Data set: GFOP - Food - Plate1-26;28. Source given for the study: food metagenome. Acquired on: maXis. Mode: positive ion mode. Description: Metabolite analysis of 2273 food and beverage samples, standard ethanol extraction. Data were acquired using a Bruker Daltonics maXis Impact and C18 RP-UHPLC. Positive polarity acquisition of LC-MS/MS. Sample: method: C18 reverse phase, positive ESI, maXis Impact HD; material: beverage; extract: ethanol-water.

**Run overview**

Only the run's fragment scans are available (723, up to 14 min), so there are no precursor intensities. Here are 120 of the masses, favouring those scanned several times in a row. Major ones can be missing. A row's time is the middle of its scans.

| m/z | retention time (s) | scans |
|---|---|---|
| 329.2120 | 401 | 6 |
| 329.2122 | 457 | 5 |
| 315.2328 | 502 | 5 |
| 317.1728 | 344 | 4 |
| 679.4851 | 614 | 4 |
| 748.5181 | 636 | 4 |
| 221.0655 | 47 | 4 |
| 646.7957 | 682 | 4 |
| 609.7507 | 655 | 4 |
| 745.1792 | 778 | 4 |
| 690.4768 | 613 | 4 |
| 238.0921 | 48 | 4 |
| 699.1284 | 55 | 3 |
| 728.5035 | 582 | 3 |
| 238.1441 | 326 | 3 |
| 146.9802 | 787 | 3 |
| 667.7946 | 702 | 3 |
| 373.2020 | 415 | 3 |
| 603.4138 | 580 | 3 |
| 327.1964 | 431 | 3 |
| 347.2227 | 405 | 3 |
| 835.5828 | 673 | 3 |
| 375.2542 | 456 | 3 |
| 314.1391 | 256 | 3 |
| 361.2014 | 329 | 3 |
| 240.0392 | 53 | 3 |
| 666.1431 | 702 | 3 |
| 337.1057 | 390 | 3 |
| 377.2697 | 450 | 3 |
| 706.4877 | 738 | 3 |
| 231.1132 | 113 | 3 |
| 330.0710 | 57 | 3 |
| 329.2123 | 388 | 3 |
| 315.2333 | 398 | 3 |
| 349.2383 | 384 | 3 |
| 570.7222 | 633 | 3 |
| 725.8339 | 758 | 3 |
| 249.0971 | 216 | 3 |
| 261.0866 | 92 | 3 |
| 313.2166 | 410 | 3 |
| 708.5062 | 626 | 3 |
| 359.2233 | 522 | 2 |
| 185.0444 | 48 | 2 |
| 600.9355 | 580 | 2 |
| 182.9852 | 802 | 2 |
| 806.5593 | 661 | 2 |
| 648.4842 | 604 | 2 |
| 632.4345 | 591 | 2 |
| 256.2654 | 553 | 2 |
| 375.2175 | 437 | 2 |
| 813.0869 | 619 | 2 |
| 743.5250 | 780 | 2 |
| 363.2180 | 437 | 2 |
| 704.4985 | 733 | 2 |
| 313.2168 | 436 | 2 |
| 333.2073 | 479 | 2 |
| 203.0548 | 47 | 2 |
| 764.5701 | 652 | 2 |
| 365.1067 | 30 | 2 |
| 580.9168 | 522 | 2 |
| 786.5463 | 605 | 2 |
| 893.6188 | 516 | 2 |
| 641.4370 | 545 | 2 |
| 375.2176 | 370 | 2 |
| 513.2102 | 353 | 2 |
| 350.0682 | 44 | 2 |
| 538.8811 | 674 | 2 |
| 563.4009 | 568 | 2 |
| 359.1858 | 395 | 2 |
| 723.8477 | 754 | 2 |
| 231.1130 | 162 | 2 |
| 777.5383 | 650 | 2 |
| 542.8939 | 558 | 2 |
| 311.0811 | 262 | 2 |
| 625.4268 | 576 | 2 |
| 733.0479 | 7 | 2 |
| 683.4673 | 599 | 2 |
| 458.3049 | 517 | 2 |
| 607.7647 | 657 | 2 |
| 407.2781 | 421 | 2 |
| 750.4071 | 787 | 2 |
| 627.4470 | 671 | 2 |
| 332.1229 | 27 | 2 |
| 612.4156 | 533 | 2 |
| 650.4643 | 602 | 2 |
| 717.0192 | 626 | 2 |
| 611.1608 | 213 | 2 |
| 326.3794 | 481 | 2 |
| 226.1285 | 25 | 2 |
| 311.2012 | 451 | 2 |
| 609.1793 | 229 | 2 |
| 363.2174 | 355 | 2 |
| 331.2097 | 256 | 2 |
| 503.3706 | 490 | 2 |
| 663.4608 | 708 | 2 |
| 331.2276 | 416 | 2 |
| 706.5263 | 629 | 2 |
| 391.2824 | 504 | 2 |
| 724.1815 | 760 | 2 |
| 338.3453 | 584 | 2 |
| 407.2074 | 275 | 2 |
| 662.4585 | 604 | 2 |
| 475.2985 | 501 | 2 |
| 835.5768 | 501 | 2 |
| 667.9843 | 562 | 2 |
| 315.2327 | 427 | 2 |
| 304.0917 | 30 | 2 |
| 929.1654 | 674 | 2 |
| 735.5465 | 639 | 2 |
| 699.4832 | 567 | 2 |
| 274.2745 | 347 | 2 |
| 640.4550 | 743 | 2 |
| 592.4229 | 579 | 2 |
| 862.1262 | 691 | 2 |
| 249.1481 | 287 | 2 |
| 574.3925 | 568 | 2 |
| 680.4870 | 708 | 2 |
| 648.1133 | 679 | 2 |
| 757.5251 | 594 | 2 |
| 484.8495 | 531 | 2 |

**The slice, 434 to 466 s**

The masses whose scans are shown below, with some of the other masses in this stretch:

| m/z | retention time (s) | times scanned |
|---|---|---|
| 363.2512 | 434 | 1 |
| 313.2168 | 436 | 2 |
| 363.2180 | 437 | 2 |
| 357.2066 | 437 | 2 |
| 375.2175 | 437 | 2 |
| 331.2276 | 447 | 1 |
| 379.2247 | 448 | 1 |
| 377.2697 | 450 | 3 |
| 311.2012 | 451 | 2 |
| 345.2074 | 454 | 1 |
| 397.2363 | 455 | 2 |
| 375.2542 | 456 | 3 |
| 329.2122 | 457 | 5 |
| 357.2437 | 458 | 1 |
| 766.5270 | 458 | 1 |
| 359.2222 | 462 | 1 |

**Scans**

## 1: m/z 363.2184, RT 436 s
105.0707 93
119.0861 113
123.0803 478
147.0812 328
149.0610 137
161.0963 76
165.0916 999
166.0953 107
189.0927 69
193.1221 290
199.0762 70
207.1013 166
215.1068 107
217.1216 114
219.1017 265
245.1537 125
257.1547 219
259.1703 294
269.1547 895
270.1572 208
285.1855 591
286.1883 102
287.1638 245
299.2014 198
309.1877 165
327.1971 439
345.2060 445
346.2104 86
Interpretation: Likely formula C21H30O5 ([M+H]+, ion C21H31O5+). (p = 0.83).
Annotated peaks: 345.2060 C21H29O4+ loss of H2O; 327.1971 C21H27O3+ loss of 2 H2O; 299.2014 C20H27O2+ loss of CH2O2 + H2O; 287.1638 C18H23O3+ loss of C3H8O2; 285.1855 C19H25O2+ loss of C2H6O3; 269.1547 C18H21O2+; 259.1703 C17H23O2+; 257.1547 C17H21O2+; 245.1537 C16H21O2+; 219.1017 C13H15O3+; 217.1216 C14H17O2+; 215.1068 C14H15O2+; 207.1013 C12H15O3+; 199.0762 C13H11O2+; 193.1221 C12H17O2+; 165.0916 C10H13O2+; 161.0963 C11H13O+; 147.0812 C10H11O+; 123.0803 C8H11O+; 119.0861 C9H11+; 105.0707 C8H9+

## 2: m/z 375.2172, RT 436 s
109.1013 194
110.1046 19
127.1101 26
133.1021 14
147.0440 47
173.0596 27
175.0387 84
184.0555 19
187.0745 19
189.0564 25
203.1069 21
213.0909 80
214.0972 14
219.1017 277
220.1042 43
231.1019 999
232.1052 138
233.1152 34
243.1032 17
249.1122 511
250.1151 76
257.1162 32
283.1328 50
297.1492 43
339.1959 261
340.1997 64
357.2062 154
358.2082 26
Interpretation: Composition C22H31O5+; not identified further. (p = 0.99).
Annotated peaks: 357.2062 C22H29O4+ loss of H2O; 339.1959 C22H27O3+ loss of 2 H2O; 297.1492 C19H21O3+; 249.1122 C14H17O4+; 231.1019 C14H15O3+; 219.1017 C13H15O3+; 213.0909 C14H13O2+; 175.0387 C10H7O3+; 147.0440 C9H7O2+; 109.1013 C8H13+

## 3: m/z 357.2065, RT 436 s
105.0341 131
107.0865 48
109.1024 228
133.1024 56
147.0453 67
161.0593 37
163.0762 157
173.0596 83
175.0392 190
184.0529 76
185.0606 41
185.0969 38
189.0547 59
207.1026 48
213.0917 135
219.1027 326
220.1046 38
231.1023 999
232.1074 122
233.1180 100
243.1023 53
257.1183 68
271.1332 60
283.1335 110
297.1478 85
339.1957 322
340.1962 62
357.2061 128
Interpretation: Composition C22H29O4+; not identified further. (p = 1.00).
Annotated peaks: 357.2061 precursor; 339.1957 C22H27O3+ loss of H2O; 297.1478 C19H21O3+ loss of C3H8O; 283.1335 C18H19O3+ loss of C4H10O; 271.1332 C17H19O3+ loss of C5H10O; 257.1183 C16H17O3+; 243.1023 C15H15O3+; 233.1180 C14H17O3+; 231.1023 C14H15O3+; 219.1027 C13H15O3+; 213.0917 C14H13O2+; 207.1026 C12H15O3+; 189.0547 C11H9O3+; 185.0606 C12H9O2+; 175.0392 C10H7O3+; 173.0596 C11H9O2+; 163.0762 C10H11O2+; 107.0865 C8H11+; 105.0341 C7H5O+

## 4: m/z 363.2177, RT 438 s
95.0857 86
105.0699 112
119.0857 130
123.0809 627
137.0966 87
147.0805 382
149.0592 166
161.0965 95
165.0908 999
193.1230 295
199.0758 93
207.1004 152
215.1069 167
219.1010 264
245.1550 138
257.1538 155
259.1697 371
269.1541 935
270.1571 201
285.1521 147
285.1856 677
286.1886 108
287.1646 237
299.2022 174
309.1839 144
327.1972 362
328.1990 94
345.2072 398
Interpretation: Likely formula C21H30O5 ([M+H]+, ion C21H31O5+). (p = 0.83).
Annotated peaks: 345.2072 C21H29O4+ loss of H2O; 327.1972 C21H27O3+ loss of 2 H2O; 309.1839 C21H25O2+ loss of 3 H2O; 299.2022 C20H27O2+ loss of CH2O2 + H2O; 287.1646 C18H23O3+ loss of C3H8O2; 285.1856 C19H25O2+ loss of C2H6O3; 269.1541 C18H21O2+; 259.1697 C17H23O2+; 257.1538 C17H21O2+; 245.1550 C16H21O2+; 219.1010 C13H15O3+; 215.1069 C14H15O2+; 207.1004 C12H15O3+; 199.0758 C13H11O2+; 193.1230 C12H17O2+; 165.0908 C10H13O2+; 161.0965 C11H13O+; 149.0592 C9H9O2+; 147.0805 C10H11O+; 137.0966 C9H13O+; 123.0809 C8H11O+; 119.0857 C9H11+; 105.0699 C8H9+; 95.0857 C7H11+

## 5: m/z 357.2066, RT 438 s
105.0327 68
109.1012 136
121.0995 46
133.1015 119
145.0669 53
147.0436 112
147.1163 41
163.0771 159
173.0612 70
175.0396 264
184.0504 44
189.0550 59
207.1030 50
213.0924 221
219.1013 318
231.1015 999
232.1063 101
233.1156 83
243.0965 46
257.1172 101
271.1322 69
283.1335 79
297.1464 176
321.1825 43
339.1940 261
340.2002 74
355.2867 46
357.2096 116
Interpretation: Composition C22H29O4+; not identified further. (p = 1.00).
Annotated peaks: 357.2096 precursor; 339.1940 C22H27O3+ loss of H2O; 283.1335 C18H19O3+ loss of C4H10O; 271.1322 C17H19O3+ loss of C5H10O; 257.1172 C16H17O3+; 231.1015 C14H15O3+; 219.1013 C13H15O3+; 213.0924 C14H13O2+; 207.1030 C12H15O3+; 189.0550 C11H9O3+; 175.0396 C10H7O3+; 147.1163 C11H15+; 147.0436 C9H7O2+; 133.1015 C10H13+; 109.1012 C8H13+; 105.0327 C7H5O+

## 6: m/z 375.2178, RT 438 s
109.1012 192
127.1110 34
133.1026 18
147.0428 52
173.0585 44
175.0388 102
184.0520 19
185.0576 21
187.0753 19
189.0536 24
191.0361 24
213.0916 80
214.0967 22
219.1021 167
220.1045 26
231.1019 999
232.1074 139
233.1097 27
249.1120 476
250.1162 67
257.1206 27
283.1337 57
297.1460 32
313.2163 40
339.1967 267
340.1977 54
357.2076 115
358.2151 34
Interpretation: Likely formula C22H30O5 ([M+H]+, ion C22H31O5+). (p = 0.90).
Structure candidates for C22H30O5 [M+H]+, most likely first: 0.18 C=C(C)C1CCC(C)(O)C2Oc3cc(CCCCC)c(C(=O)O)c(O)c3C12; 0.15 Cannabielsoic acid B, C=C(C)C1CCC(C)(O)C2Oc3c(C(=O)O)c(CCCCC)cc(O)c3C12; 0.08 CCCCCc1cc2c(c(O)c1C(=O)O)C1C=C(C)CCC1(O)C(C)(C)O2; 0.59 other
Annotated peaks: 357.2076 C22H29O4+ loss of H2O; 339.1967 C22H27O3+ loss of 2 H2O; 249.1120 C14H17O4+; 231.1019 C14H15O3+; 219.1021 C13H15O3+; 213.0916 C14H13O2+; 175.0388 C10H7O3+; 109.1012 C8H13+

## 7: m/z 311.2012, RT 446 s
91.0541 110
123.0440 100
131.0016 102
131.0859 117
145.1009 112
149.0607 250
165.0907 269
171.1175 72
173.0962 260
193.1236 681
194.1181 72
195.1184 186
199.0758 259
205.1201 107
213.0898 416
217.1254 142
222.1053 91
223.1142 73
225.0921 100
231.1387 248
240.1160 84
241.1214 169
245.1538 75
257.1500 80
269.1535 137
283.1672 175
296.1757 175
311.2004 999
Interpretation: Ion formula probably C21H27O2+. (p = 0.67).
Annotated peaks: 311.2004 precursor; 296.1757 C20H24O2+•; 269.1535 C18H21O2+ loss of C3H6; 245.1538 C16H21O2+ loss of C5H6; 241.1214 C16H17O2+ loss of C5H10; 240.1160 C16H16O2+•; 231.1387 C15H19O2+ loss of C6H8; 225.0921 C15H13O2+ loss of C6H14; 222.1053 C16H14O+•; 213.0898 C14H13O2+ loss of C7H14; 199.0758 C13H11O2+; 193.1236 C12H17O2+; 173.0962 C12H13O+; 171.1175 C13H15+; 165.0907 C10H13O2+; 149.0607 C9H9O2+; 145.1009 C11H13+; 131.0859 C10H11+; 123.0440 C7H7O2+; 91.0541 C7H7+

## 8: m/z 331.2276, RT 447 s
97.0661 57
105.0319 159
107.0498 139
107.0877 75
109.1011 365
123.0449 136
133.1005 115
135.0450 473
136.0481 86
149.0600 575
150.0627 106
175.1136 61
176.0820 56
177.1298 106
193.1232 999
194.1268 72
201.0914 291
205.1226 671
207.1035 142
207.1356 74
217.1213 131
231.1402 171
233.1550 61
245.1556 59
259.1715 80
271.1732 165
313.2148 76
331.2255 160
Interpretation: Composition C21H31O3+; not identified further. (p = 1.00).
Annotated peaks: 331.2255 precursor; 313.2148 C21H29O2+ loss of H2O; 233.1550 C15H21O2+ loss of C6H10O; 217.1213 C14H17O2+; 205.1226 C13H17O2+; 201.0914 C13H13O2+; 193.1232 C12H17O2+; 149.0600 C9H9O2+; 135.0450 C8H7O2+; 133.1005 C10H13+; 123.0449 C7H7O2+; 109.1011 C8H13+; 107.0498 C7H7O+

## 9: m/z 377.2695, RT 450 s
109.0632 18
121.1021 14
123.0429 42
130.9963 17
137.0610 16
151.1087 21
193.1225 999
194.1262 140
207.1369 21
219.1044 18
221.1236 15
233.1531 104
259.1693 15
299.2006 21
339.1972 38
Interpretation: Likely formula C23H36O4 ([M+H]+, ion C23H37O4+). (p = 0.73).
Annotated peaks: 233.1531 C15H21O2+; 193.1225 C12H17O2+

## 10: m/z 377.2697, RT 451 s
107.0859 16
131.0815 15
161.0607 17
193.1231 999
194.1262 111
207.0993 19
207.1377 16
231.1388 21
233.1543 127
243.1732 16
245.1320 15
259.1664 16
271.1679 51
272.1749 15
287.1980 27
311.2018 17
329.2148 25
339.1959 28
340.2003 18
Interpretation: Likely formula C23H36O4 ([M+H]+, ion C23H37O4+). (p = 0.72).
Annotated peaks: 233.1543 C15H21O2+; 193.1231 C12H17O2+

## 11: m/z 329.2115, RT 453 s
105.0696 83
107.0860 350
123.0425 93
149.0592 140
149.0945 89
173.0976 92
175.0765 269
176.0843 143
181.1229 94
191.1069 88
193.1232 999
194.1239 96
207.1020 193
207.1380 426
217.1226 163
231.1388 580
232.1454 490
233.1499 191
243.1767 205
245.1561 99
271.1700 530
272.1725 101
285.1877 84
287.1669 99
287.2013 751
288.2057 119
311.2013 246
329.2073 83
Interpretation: Composition C21H29O3+; not identified further. (p = 0.96).
Annotated peaks: 311.2013 C21H27O2+ loss of H2O; 287.2013 C19H27O2+ loss of C2H2O; 271.1700 C18H23O2+ loss of C3H6O; 232.1454 C15H20O2+•; 231.1388 C15H19O2+ loss of C6H10O; 217.1226 C14H17O2+; 207.1380 C13H19O2+; 207.1020 C12H15O3+; 193.1232 C12H17O2+; 191.1069 C12H15O2+; 181.1229 C11H17O2+; 176.0843 C11H12O2+•; 175.0765 C11H11O2+; 149.0592 C9H9O2+; 107.0860 C8H11+; 105.0696 C8H9+

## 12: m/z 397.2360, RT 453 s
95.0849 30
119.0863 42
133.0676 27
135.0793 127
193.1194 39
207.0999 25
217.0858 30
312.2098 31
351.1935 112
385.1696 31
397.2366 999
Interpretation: Ion formula probably C23H34NaO4+. (p = 0.59).
Structure candidates for C23H34O4 [M+Na]+, most likely first: 0.42 10-O-Ethylcannabitriol, CCCCCc1cc(O)c2c(c1)OC(C)(C)C1=C2C(OCC)C(C)(O)CC1; 0.58 other
Annotated peaks: 397.2366 precursor; 351.1935 C21H28NaO3+ loss of C2H6O; 312.2098 C21H28O2+•; 217.0858 C13H13O3+; 207.0999 C10H16NaO3+; 193.1194 C10H18NaO2+; 119.0863 C9H11+; 95.0849 C7H11+

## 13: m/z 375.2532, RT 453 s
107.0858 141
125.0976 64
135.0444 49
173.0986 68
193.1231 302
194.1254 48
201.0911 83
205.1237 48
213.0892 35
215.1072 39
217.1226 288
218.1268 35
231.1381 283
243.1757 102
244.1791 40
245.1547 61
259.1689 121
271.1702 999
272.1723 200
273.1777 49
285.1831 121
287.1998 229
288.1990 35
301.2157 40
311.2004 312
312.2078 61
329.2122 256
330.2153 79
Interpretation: [M+H]+ of C23H34O4; best candidate, uncertain: 10-O-Ethylcannabitriol, CCCCCc1cc(O)c2c(c1)OC(C)(C)C1=C2C(OCC)C(C)(O)CC1. (p = 0.66).
Structure candidates for C23H34O4 [M+H]+, most likely first: 0.66 10-O-Ethylcannabitriol, CCCCCc1cc(O)c2c(c1)OC(C)(C)C1=C2C(OCC)C(C)(O)CC1; 0.34 other
Annotated peaks: 329.2122 C21H29O3+ loss of C2H6O; 311.2004 C21H27O2+; 301.2157 C20H29O2+ loss of C3H6O2; 287.1998 C19H27O2+ loss of C4H8O2; 271.1702 C18H23O2+; 259.1689 C17H23O2+; 245.1547 C16H21O2+; 243.1757 C17H23O+; 231.1381 C15H19O2+; 217.1226 C14H17O2+; 201.0911 C13H13O2+; 193.1231 C12H17O2+; 135.0444 C8H7O2+; 107.0858 C8H11+

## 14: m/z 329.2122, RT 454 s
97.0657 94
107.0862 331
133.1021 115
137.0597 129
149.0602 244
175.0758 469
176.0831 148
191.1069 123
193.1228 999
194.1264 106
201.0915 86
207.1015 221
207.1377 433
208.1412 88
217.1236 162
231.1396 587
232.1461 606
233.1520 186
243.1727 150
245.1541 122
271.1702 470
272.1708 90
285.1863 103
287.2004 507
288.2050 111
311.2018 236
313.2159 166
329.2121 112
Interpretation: Composition C21H29O3+; not identified further. (p = 0.96).
Annotated peaks: 329.2121 precursor; 311.2018 C21H27O2+ loss of H2O; 287.2004 C19H27O2+ loss of C2H2O; 285.1863 C19H25O2+ loss of C2H4O; 271.1702 C18H23O2+ loss of C3H6O; 245.1541 C16H21O2+ loss of C5H8O; 232.1461 C15H20O2+•; 231.1396 C15H19O2+ loss of C6H10O; 217.1236 C14H17O2+; 207.1377 C13H19O2+; 207.1015 C12H15O3+; 201.0915 C13H13O2+; 193.1228 C12H17O2+; 191.1069 C12H15O2+; 176.0831 C11H12O2+•; 175.0758 C11H11O2+; 149.0602 C9H9O2+; 137.0597 C8H9O2+; 133.1021 C10H13+; 107.0862 C8H11+; 97.0657 C6H9O+

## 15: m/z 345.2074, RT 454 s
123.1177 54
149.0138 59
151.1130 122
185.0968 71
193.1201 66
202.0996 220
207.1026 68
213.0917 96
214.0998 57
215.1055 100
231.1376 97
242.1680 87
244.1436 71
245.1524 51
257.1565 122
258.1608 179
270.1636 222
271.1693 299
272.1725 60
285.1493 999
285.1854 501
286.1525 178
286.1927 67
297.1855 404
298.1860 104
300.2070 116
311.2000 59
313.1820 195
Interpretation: Likely formula C21H28O4 ([M+H]+, ion C21H29O4+). (p = 0.75).
Structure candidates for C21H28O4 [M+H]+, most likely first: 0.15 COc1ccc(OC)c2c1CC1C(OC(C)=O)C(C)=CCC1C2(C)C; 0.85 other
Annotated peaks: 313.1820 C20H25O3+ loss of CH4O; 300.2070 C20H28O2+•; 297.1855 C20H25O2+ loss of CH4O2; 285.1854 C19H25O2+ loss of C2H4O2; 285.1493 C18H21O3+ loss of C3H8O; 271.1693 C18H23O2+ loss of C3H6O2; 258.1608 C17H22O2+•; 245.1524 C16H21O2+; 231.1376 C15H19O2+; 215.1055 C14H15O2+; 213.0917 C14H13O2+; 207.1026 C12H15O3+; 202.0996 C13H14O2+•; 185.0968 C13H13O+; 123.1177 C9H15+

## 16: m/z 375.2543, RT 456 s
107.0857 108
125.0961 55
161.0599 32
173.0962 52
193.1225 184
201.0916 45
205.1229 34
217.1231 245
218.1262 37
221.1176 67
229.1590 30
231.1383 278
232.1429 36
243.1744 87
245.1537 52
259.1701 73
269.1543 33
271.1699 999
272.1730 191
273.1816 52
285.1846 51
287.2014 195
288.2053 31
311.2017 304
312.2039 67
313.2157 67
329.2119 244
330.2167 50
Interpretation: [M+H]+ of C23H34O4; best candidate, uncertain: 10-O-Ethylcannabitriol, CCCCCc1cc(O)c2c(c1)OC(C)(C)C1=C2C(OCC)C(C)(O)CC1. (p = 0.66).
Structure candidates for C23H34O4 [M+H]+, most likely first: 0.66 10-O-Ethylcannabitriol, CCCCCc1cc(O)c2c(c1)OC(C)(C)C1=C2C(OCC)C(C)(O)CC1; 0.34 other
Annotated peaks: 329.2119 C21H29O3+ loss of C2H6O; 313.2157 C21H29O2+ loss of C2H6O2; 311.2017 C21H27O2+; 287.2014 C19H27O2+ loss of C4H8O2; 285.1846 C19H25O2+ loss of C4H10O2; 271.1699 C18H23O2+; 259.1701 C17H23O2+; 245.1537 C16H21O2+; 243.1744 C17H23O+; 231.1383 C15H19O2+; 221.1176 C13H17O3+; 217.1231 C14H17O2+; 201.0916 C13H13O2+; 193.1225 C12H17O2+; 173.0962 C12H13O+; 125.0961 C8H13O+; 107.0857 C8H11+

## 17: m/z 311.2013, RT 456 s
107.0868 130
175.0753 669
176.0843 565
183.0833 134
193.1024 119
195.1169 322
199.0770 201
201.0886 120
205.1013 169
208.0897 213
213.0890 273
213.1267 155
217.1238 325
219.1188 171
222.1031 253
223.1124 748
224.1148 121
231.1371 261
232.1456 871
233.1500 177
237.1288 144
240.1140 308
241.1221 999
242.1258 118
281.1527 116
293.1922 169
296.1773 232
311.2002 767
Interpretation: Composition C21H27O2+; not identified further. (p = 1.00). Likely class: Benzopyrans.
Annotated peaks: 311.2002 precursor; 296.1773 C20H24O2+•; 281.1527 C19H21O2+ loss of C2H6; 241.1221 C16H17O2+ loss of C5H10; 240.1140 C16H16O2+•; 237.1288 C17H17O+ loss of C4H10O; 232.1456 C15H20O2+•; 231.1371 C15H19O2+ loss of C6H8; 223.1124 C16H15O+ loss of C5H12O; 222.1031 C16H14O+•; 217.1238 C14H17O2+ loss of C7H10; 213.1267 C15H17O+ loss of C6H10O; 208.0897 C15H12O+•; 195.1169 C15H15+; 193.1024 C15H13+; 176.0843 C11H12O2+•; 175.0753 C11H11O2+

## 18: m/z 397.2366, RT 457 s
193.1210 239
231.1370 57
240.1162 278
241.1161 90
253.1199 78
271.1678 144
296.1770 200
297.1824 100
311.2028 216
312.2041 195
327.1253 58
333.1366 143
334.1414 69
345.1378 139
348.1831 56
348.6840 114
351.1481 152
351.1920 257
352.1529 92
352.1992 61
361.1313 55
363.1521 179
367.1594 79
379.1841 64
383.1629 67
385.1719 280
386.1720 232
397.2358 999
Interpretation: Comes out with scan 13, and the two masses fit one molecule, C23H34O4, as [M+H]+ there and [M+Na]+ here. That would make the ion C23H34NaO4+.

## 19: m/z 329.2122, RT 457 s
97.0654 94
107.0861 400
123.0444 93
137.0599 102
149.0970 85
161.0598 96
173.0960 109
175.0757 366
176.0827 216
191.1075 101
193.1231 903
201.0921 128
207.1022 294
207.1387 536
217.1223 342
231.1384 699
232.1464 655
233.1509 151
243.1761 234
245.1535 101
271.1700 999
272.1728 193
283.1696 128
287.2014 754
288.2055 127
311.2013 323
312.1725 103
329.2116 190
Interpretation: Composition C21H29O3+; not identified further. (p = 0.96).
Annotated peaks: 329.2116 precursor; 311.2013 C21H27O2+ loss of H2O; 287.2014 C19H27O2+ loss of C2H2O; 283.1696 C19H23O2+ loss of C2H6O; 271.1700 C18H23O2+ loss of C3H6O; 245.1535 C16H21O2+ loss of C5H8O; 232.1464 C15H20O2+•; 231.1384 C15H19O2+ loss of C6H10O; 217.1223 C14H17O2+; 207.1387 C13H19O2+; 207.1022 C12H15O3+; 201.0921 C13H13O2+; 193.1231 C12H17O2+; 191.1075 C12H15O2+; 176.0827 C11H12O2+•; 175.0757 C11H11O2+; 173.0960 C12H13O+; 161.0598 C10H9O2+; 149.0970 C10H13O+; 137.0599 C8H9O2+; 123.0444 C7H7O2+; 107.0861 C8H11+; 97.0654 C6H9O+

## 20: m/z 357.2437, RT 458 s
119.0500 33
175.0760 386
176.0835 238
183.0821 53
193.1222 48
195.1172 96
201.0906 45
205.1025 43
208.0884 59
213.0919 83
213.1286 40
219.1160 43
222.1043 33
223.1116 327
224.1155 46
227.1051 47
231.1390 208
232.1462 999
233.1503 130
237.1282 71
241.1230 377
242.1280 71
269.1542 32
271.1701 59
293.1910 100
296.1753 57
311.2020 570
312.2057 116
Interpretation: Ion formula probably C23H33O3+. (p = 0.61).
Annotated peaks: 311.2020 C21H27O2+ loss of C2H6O; 293.1910 C21H25O+; 271.1701 C18H23O2+ loss of C5H10O; 241.1230 C16H17O2+; 232.1462 C15H20O2+•; 231.1390 C15H19O2+; 213.1286 C15H17O+; 213.0919 C14H13O2+; 201.0906 C13H13O2+; 195.1172 C15H15+; 193.1222 C12H17O2+; 176.0835 C11H12O2+•; 175.0760 C11H11O2+

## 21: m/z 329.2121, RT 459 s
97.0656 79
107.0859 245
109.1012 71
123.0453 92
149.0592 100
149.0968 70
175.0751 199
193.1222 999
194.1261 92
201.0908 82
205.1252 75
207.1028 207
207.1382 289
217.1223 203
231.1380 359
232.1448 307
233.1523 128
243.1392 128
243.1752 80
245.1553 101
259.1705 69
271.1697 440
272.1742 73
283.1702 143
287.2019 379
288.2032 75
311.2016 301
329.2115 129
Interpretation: Composition C21H29O3+; not identified further. (p = 0.96).
Annotated peaks: 329.2115 precursor; 311.2016 C21H27O2+ loss of H2O; 287.2019 C19H27O2+ loss of C2H2O; 283.1702 C19H23O2+ loss of C2H6O; 271.1697 C18H23O2+ loss of C3H6O; 259.1705 C17H23O2+ loss of C4H6O; 243.1752 C17H23O+ loss of C4H6O2; 243.1392 C16H19O2+ loss of C5H10O; 233.1523 C15H21O2+ loss of C6H8O; 232.1448 C15H20O2+•; 231.1380 C15H19O2+ loss of C6H10O; 217.1223 C14H17O2+; 207.1382 C13H19O2+; 207.1028 C12H15O3+; 201.0908 C13H13O2+; 193.1222 C12H17O2+; 175.0751 C11H11O2+; 149.0968 C10H13O+; 149.0592 C9H9O2+; 109.1012 C8H13+; 107.0859 C8H11+; 97.0656 C6H9O+

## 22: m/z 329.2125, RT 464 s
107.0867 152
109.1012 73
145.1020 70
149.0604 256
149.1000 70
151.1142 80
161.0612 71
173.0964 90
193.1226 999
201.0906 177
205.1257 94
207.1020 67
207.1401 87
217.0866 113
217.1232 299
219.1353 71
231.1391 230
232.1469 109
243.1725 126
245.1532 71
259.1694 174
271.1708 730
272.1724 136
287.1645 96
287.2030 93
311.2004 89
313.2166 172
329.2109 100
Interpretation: Ion formula probably C21H29O3+. (p = 0.81).
Annotated peaks: 329.2109 precursor; 311.2004 C21H27O2+ loss of H2O; 287.1645 C18H23O3+ loss of C3H6; 271.1708 C18H23O2+ loss of C3H6O; 259.1694 C17H23O2+ loss of C4H6O; 245.1532 C16H21O2+ loss of C5H8O; 232.1469 C15H20O2+•; 231.1391 C15H19O2+ loss of C6H10O; 217.1232 C14H17O2+; 217.0866 C13H13O3+; 207.1020 C12H15O3+; 201.0906 C13H13O2+; 193.1226 C12H17O2+; 173.0964 C12H13O+; 149.0604 C9H9O2+; 145.1020 C11H13+; 109.1012 C8H13+

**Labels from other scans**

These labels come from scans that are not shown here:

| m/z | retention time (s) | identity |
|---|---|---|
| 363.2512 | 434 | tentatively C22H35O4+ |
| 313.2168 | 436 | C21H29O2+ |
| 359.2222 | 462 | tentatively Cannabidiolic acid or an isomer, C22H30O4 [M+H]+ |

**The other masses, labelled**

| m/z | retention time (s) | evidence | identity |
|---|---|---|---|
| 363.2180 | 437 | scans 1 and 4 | probably C21H30O5 [M+H]+ |
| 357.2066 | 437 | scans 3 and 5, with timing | probably [M+H-H2O]+ of the molecule that gives 375.2175 (C22H30O5) |
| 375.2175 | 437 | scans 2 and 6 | probably C22H30O5 [M+H]+ |
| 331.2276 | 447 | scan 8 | C21H31O3+ |
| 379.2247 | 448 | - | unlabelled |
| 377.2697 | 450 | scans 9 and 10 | probably C23H36O4 [M+H]+ |
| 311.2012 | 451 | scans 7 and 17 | tentatively C21H27O2+ |
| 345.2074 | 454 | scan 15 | probably C21H28O4 [M+H]+ |
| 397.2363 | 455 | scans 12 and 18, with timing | probably [M+Na]+ of the molecule that gives 375.2542 (tentatively 10-O-Ethylcannabitriol) |
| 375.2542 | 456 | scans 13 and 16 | tentatively 10-O-Ethylcannabitriol, C23H34O4 [M+H]+ |
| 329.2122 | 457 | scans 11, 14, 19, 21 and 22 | C21H29O3+ |
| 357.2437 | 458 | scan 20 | tentatively C23H33O3+ |
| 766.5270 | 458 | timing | probably [2M+NH4]+ of the molecule that gives 375.2542 (tentatively 10-O-Ethylcannabitriol) |

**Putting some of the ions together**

- At 437 s, 2 masses probably come from one molecule, C22H30O5: 375.2175 [M+H]+ and 357.2066 [M+H-H2O]+.
- At 456 s, 3 masses probably come from one molecule, tentatively 10-O-Ethylcannabitriol (C23H34O4): 375.2542 [M+H]+, 397.2363 [M+Na]+ and 766.5270 [2M+NH4]+.